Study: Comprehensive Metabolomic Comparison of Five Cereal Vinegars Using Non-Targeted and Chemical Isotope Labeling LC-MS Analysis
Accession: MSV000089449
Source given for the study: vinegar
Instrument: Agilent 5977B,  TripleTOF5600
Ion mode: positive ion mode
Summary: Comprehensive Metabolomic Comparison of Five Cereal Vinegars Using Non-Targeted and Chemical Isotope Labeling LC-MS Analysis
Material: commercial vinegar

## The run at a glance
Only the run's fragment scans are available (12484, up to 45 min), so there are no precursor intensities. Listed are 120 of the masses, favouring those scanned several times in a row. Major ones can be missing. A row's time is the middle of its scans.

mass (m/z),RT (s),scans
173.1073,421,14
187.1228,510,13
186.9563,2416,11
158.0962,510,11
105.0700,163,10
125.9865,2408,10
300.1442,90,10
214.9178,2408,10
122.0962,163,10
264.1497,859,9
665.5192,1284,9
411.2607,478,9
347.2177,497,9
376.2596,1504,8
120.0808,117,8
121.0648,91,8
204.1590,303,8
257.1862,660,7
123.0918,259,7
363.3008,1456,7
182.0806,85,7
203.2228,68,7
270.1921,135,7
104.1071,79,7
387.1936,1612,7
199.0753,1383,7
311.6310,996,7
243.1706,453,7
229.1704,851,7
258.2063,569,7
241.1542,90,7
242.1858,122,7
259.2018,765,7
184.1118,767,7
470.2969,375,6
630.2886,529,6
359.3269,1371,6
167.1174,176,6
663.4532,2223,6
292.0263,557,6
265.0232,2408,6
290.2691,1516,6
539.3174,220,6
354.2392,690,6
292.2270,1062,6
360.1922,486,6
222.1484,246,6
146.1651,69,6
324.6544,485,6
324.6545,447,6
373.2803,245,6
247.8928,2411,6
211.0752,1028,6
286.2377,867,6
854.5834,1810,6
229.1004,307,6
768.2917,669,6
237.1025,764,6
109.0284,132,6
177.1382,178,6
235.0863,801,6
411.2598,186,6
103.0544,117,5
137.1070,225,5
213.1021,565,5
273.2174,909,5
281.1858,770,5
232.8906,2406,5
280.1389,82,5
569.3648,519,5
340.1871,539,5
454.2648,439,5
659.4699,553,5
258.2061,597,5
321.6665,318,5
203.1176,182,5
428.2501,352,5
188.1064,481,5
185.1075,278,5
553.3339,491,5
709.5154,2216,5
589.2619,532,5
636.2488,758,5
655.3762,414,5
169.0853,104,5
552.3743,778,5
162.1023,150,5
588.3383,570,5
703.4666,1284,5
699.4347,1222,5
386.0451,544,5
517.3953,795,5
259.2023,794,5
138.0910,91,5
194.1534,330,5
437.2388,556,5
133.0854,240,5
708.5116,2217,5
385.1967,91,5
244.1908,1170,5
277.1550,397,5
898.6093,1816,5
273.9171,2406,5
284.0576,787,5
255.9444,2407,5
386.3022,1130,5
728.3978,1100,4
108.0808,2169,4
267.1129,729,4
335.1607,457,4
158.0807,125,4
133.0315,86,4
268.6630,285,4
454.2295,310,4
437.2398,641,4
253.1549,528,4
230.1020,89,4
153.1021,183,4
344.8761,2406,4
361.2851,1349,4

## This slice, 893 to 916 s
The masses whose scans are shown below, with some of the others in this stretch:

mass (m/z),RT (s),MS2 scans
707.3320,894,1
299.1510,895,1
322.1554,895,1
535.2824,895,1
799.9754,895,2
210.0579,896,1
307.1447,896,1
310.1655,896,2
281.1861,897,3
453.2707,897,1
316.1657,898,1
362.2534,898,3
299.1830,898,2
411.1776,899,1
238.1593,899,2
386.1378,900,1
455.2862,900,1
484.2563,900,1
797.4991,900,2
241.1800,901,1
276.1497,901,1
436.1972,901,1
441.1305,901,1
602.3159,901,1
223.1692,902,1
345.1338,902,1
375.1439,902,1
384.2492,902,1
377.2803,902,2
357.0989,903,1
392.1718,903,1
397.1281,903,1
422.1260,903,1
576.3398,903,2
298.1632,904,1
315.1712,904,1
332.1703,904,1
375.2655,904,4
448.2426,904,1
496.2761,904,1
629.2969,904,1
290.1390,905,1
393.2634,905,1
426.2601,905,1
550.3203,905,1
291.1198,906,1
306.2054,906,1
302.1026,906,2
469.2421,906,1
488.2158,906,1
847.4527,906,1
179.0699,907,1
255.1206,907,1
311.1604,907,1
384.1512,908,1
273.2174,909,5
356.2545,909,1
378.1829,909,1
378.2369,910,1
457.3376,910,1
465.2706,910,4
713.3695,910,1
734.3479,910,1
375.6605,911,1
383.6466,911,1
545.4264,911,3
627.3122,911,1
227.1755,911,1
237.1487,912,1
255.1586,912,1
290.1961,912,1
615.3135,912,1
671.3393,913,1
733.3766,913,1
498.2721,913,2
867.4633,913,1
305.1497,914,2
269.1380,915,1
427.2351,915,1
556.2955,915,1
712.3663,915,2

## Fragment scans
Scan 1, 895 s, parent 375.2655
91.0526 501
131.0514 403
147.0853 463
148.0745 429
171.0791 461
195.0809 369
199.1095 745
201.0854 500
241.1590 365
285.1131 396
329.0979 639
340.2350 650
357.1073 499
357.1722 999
No formula scored well. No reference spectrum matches.

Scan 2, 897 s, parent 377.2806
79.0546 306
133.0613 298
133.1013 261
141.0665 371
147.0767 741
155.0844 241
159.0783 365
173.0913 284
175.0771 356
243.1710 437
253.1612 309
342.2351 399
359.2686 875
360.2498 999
Precursor loses H2O to 359.2686. By mass alone: 133.1013 C10H13+, 79.0546 C6H7+. No formula scored well. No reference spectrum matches.

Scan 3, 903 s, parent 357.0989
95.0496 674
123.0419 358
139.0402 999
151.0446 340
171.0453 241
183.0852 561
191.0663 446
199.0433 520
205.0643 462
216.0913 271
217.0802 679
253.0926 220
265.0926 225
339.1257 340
No formula scored well. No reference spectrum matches.

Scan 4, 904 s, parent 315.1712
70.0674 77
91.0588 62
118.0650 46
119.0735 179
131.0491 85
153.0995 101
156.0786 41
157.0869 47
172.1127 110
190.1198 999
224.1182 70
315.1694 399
Likely formula C18H22N2O3 ([M+H]+, ion C18H23N2O3+). Much of the strong signal is not assigned to this ion.

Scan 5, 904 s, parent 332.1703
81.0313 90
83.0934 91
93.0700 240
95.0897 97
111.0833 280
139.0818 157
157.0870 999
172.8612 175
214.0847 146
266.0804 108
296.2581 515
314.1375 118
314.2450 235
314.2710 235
By mass alone: 93.0700 C7H9+. No formula scored well. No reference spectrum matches.

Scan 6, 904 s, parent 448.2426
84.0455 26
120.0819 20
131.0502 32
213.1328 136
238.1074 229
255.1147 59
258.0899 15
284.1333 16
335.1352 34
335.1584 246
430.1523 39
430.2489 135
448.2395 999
By mass alone: 120.0819 C8H10N+, 84.0455 C4H6NO+. No formula scored well. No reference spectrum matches.

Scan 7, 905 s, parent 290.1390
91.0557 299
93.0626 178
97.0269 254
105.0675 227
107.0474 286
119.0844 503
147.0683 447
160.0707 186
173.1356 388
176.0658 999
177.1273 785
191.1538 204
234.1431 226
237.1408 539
No formula scored well. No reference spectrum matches.

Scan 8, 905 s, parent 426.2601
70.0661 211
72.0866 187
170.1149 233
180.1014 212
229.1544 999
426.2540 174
Tentative composition C21H36N3O6+.
Possible structures for C21H35N3O6 [M+H]+ (probability): CC(C)C(NC(=O)C1CCN(C(=O)C2CCCN2C(=O)OC(C)(C)C)CC1)C(=O)O (43%); none of these (57%)
Peaks: 70.0661 = C4H8N+; 180.1014 = C10H14NO2+; 229.1544 = C11H21N2O3+

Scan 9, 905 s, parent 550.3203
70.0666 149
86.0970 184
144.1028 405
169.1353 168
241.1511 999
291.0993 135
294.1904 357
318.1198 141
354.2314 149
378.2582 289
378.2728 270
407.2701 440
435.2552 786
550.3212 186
By mass alone: 144.1028 C7H14NO2+, 86.0970 C5H12N+. Often a marker: 86.0970 (leucine or isoleucine immonium); isomers are possible. No formula scored well. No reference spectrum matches.

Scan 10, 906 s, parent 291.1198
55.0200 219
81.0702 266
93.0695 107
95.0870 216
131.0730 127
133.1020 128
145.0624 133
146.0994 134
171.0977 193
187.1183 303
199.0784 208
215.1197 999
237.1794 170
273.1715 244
Precursor loses C6H10O4 to 145.0624. By mass alone: 133.1020 C10H13+, 93.0695 C7H9+, 81.0702 C6H9+. No formula scored well. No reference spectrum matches.

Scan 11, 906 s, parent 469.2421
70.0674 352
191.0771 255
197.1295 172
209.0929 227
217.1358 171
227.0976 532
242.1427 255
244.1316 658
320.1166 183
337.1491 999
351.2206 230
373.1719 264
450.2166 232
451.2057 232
No formula scored well. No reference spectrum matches.

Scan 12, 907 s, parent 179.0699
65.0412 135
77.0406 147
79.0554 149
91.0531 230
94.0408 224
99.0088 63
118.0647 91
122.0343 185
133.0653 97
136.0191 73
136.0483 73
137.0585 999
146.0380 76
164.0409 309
Composition C10H11O3+; not identified further. A better scan would help confirm this.
Possible structures for C10H10O3 [M+H]+ (probability): 5-hydroxy-6-methoxy-2,3-dihydroinden-1-one, COc1cc2c(cc1O)CCC2=O (12%); none of these (88%)
Peaks: 79.0554 = C6H7+; 91.0531 = C7H7+ loss of C3H4O3; 94.0408 = C6H6O+•; 99.0088 = C4H3O3+ loss of C6H8; 133.0653 = C9H9O+ loss of CH2O2; 137.0585 = C8H9O2+ loss of C2H2O

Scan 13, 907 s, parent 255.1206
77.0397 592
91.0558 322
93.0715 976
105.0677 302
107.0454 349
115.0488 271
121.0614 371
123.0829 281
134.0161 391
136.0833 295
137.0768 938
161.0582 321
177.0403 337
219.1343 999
Tentative composition C13H19O5+. This spectrum alone may not be enough to confirm it. Much of the strong signal is not assigned to this ion.

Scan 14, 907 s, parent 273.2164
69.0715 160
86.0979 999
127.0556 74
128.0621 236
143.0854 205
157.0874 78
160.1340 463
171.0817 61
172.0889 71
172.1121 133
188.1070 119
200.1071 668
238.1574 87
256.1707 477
Composition C14H29N2O3+; not identified further. A better scan would help confirm this.

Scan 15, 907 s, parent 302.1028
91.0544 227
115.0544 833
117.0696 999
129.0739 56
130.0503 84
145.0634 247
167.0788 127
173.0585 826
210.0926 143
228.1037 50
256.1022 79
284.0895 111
Composition C16H16NO5+; not identified further.
Peaks: 91.0544 = C7H7+; 115.0544 = C9H7+; 117.0696 = C9H9+; 130.0503 = C5H8NO3+; 173.0585 = C11H9O2+; 210.0926 = C14H12NO+ loss of C2H4O4; 228.1037 = C14H14NO2+ loss of C2H2O3

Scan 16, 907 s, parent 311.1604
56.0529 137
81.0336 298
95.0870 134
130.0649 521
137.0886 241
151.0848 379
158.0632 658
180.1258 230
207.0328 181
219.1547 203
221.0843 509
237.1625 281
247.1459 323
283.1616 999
Precursor loses CH2O2 + H2O to 247.1459. By mass alone: 130.0649 C9H8N+. Often a marker: 130.0649 (indole methylene); isomers are possible. No formula scored well. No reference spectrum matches.

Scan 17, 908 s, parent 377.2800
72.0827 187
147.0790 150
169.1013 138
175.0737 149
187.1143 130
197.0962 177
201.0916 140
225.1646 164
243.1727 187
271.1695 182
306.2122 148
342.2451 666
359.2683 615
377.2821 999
Tentative composition C22H37N2O3+.
Peaks: 169.1013 = C13H13+; 197.0962 = C14H13O+; 201.0916 = C13H13O2+; 243.1727 = C17H23O+; 342.2451 = C22H32NO2+ loss of H2O + NH3; 359.2683 = C22H35N2O2+ loss of H2O; 377.2821 = C22H37N2O3+ precursor

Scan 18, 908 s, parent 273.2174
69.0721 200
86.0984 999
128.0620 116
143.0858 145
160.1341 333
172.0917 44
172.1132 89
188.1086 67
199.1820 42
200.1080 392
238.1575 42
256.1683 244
Composition C14H29N2O3+; not identified further. A better scan would help confirm this. Much of the strong signal is not assigned to this ion.

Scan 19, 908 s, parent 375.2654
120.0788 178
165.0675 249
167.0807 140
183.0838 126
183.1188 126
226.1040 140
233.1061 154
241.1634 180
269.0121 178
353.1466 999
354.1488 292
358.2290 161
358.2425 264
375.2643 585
No formula scored well. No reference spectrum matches.

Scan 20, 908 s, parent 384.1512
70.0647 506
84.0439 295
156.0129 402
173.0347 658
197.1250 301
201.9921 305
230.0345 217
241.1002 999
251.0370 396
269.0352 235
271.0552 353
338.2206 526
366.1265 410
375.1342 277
By mass alone: 84.0439 C4H6NO+, 70.0647 C4H8N+. Often a marker: 84.0439 (glutamate or glutamine fragment), 70.0647 (proline immonium); isomers are possible. No formula scored well. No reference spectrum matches.

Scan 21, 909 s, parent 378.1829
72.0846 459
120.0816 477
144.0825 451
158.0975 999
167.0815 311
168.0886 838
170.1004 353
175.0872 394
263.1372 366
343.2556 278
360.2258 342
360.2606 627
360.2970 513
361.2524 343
Tentative composition C22H24N3O3+. A better scan would help confirm this.

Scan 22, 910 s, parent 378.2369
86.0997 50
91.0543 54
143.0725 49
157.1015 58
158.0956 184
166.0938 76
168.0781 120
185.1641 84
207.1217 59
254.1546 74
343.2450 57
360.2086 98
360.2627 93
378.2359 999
Likely formula C18H33N3O4 ([M+Na]+, ion C18H33N3NaO4+). Another ion of the same compound would help confirm this.
Peaks: 91.0543 = C7H7+; 143.0725 = C10H9N+•; 157.1015 = C12H13+; 158.0956 = C11H12N+; 185.1641 = C10H21N2O+; 254.1546 = C17H20NO+; 378.2359 = C18H33N3NaO4+ precursor

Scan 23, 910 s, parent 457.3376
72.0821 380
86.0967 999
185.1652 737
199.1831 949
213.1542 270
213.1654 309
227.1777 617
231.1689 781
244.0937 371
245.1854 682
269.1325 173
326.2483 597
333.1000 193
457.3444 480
Likely formula C23H44N4O5 ([M+H]+, ion C23H45N4O5+).
Peaks: 86.0967 = C5H12N+; 185.1652 = C10H21N2O+; 213.1654 = C16H21+; 231.1689 = C11H23N2O3+; 244.0937 = C9H14N3O5+; 245.1854 = C12H25N2O3+; 326.2483 = C22H32NO+

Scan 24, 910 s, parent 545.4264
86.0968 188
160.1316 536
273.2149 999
Composition C28H57N4O6+; not identified further.

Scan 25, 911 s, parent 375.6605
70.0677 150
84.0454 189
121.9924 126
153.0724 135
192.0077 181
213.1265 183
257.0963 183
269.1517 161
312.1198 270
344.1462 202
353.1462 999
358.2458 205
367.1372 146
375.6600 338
By mass alone: 84.0454 C4H6NO+. Often a marker: 84.0454 (glutamate or glutamine fragment); isomers are possible. No formula scored well. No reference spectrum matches.

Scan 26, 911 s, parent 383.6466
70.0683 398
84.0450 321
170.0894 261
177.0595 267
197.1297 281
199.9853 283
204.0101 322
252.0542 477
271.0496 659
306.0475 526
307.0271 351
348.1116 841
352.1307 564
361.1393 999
By mass alone: 84.0450 C4H6NO+. Often a marker: 84.0450 (glutamate or glutamine fragment); isomers are possible. No formula scored well. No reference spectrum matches.

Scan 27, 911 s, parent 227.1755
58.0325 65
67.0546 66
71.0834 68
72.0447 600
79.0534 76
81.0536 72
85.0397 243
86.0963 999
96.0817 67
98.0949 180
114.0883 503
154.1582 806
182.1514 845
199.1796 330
By mass alone: 154.1582 C10H20N+, 96.0817 C6H10N+, 86.0963 C5H12N+, 85.0397 C3H5N2O+, 72.0447 C3H6NO+, 67.0546 C5H7+. Often a marker: 86.0963 (leucine or isoleucine immonium); isomers are possible. No formula scored well. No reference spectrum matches.

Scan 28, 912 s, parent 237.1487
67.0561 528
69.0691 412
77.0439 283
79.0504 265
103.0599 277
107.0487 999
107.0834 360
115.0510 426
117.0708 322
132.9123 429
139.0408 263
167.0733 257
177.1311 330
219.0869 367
Composition C14H21O3+; not identified further. Much of the strong signal is not assigned to this ion.

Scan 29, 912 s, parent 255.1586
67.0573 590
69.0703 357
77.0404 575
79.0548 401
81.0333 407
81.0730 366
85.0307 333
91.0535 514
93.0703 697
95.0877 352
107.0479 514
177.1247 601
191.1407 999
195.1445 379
Tentative composition C14H23O4+. Much of the strong signal is not assigned to this ion.

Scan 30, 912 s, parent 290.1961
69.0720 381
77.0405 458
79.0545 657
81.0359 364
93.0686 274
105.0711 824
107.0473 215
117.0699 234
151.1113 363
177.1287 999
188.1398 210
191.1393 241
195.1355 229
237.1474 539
Tentative composition C14H28NO5+. This spectrum alone may not be enough to confirm it.
Peaks: 79.0545 = C6H7+; 105.0711 = C8H9+; 117.0699 = C9H9+; 151.1113 = C10H15O+; 177.1287 = C12H17O+; 237.1474 = C14H21O3+ loss of 2 H2O + NH3

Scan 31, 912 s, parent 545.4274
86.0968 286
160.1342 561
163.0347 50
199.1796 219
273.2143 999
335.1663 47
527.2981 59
Composition C28H57N4O6+; not identified further. Likely class: Carboxylic acids and derivatives.
Peaks: 86.0968 = C5H12N+; 160.1342 = C8H18NO2+; 163.0347 = C4H7N2O5+; 199.1796 = C11H23N2O+

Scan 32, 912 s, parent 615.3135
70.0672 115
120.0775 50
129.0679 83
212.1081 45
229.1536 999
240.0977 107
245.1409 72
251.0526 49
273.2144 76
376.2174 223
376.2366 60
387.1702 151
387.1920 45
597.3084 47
Likely formula C30H42N6O8 ([M+H]+, ion C30H43N6O8+).
Possible structures for C30H42N6O8 [M+H]+ (probability): CC(C)CC(NC(=O)C1CCCN1C(=O)C(Cc1ccccc1)NC(=O)C(CCC(N)=O)NC(=O)C1CCC(=O)N1)C(=O)O (in silico) (6%); CCC(C)C(NC(=O)C1CCCN1C(=O)C(Cc1ccccc1)NC(=O)C(CCC(N)=O)NC(=O)C1CCC(=O)N1)C(=O)O (in silico) (5%); none of these (89%)
Peaks: 120.0775 = C3H10N3O2+; 212.1081 = C14H14NO+; 240.0977 = C10H14N3O4+; 376.2174 = C15H30N5O6+; 387.1702 = C21H25NO6+•; 387.1920 = C21H27N2O5+

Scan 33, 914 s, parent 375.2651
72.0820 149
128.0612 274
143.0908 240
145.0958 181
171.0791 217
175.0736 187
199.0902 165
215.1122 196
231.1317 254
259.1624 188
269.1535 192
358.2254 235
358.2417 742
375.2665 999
By mass alone: 72.0820 C4H10N+. No formula scored well. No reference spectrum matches.

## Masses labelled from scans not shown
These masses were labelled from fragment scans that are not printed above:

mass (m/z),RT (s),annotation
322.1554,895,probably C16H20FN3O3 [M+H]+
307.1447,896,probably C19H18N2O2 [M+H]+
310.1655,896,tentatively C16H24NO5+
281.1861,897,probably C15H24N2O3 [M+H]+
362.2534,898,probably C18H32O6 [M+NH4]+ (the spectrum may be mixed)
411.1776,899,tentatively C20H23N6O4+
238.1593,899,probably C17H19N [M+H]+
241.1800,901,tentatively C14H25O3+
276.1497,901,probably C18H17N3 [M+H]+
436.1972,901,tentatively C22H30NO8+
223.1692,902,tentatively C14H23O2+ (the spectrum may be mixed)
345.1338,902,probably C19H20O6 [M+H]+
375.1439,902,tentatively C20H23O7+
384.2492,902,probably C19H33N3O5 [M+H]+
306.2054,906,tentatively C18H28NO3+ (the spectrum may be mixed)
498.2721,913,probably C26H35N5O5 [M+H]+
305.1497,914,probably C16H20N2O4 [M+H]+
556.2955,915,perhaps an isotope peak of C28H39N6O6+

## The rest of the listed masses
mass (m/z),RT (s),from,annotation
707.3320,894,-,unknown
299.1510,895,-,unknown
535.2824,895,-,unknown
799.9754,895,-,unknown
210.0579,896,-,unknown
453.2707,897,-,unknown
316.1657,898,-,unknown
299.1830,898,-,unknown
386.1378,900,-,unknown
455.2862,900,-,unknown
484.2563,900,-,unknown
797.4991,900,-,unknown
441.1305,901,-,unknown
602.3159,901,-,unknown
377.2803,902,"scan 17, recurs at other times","tentatively C22H37N2O3+ (perhaps background, or a peak's tail)"
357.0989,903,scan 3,unknown
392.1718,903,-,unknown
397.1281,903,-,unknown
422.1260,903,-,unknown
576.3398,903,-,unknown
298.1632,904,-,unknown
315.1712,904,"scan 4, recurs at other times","probably C18H22N2O3 [M+H]+ (the spectrum may be mixed) (perhaps background, or a peak's tail)"
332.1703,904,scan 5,unknown
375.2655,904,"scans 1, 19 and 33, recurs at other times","unknown (perhaps background, or a peak's tail)"
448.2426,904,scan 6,unknown
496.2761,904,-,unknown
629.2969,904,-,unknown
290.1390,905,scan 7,unknown
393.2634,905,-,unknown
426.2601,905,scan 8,tentatively C21H36N3O6+
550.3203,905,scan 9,unknown
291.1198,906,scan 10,unknown
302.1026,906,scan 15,C16H16NO5+
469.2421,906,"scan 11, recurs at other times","unknown (perhaps background, or a peak's tail)"
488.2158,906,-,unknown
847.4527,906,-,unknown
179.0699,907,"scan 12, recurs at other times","probably C10H11O3+ (perhaps background, or a peak's tail)"
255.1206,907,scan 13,tentatively C13H19O5+ (the spectrum may be mixed)
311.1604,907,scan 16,unknown
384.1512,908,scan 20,unknown
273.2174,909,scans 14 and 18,probably C14H29N2O3+
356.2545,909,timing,probably [M+H]+ of the molecule that gives 378.2369 (C18H33N3O4)
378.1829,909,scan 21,tentatively C22H24N3O3+
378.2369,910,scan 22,probably C18H33N3O4 [M+Na]+
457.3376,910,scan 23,probably C23H44N4O5 [M+H]+
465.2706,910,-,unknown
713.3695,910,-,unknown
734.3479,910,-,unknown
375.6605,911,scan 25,unknown
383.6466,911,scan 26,unknown
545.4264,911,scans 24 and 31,probably C28H57N4O6+
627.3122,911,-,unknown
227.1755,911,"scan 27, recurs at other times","unknown (perhaps background, or a peak's tail)"
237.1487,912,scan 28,probably C14H21O3+ (the spectrum may be mixed)
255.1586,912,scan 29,tentatively C14H23O4+ (the spectrum may be mixed)
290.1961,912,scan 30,tentatively C14H28NO5+
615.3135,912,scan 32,probably C30H42N6O8 [M+H]+
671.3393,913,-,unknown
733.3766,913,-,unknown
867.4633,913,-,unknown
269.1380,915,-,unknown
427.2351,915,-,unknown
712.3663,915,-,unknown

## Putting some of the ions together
- At 910 s, 2 masses probably come from one molecule, C18H33N3O4: 378.2369 [M+Na]+ and 356.2545 [M+H]+.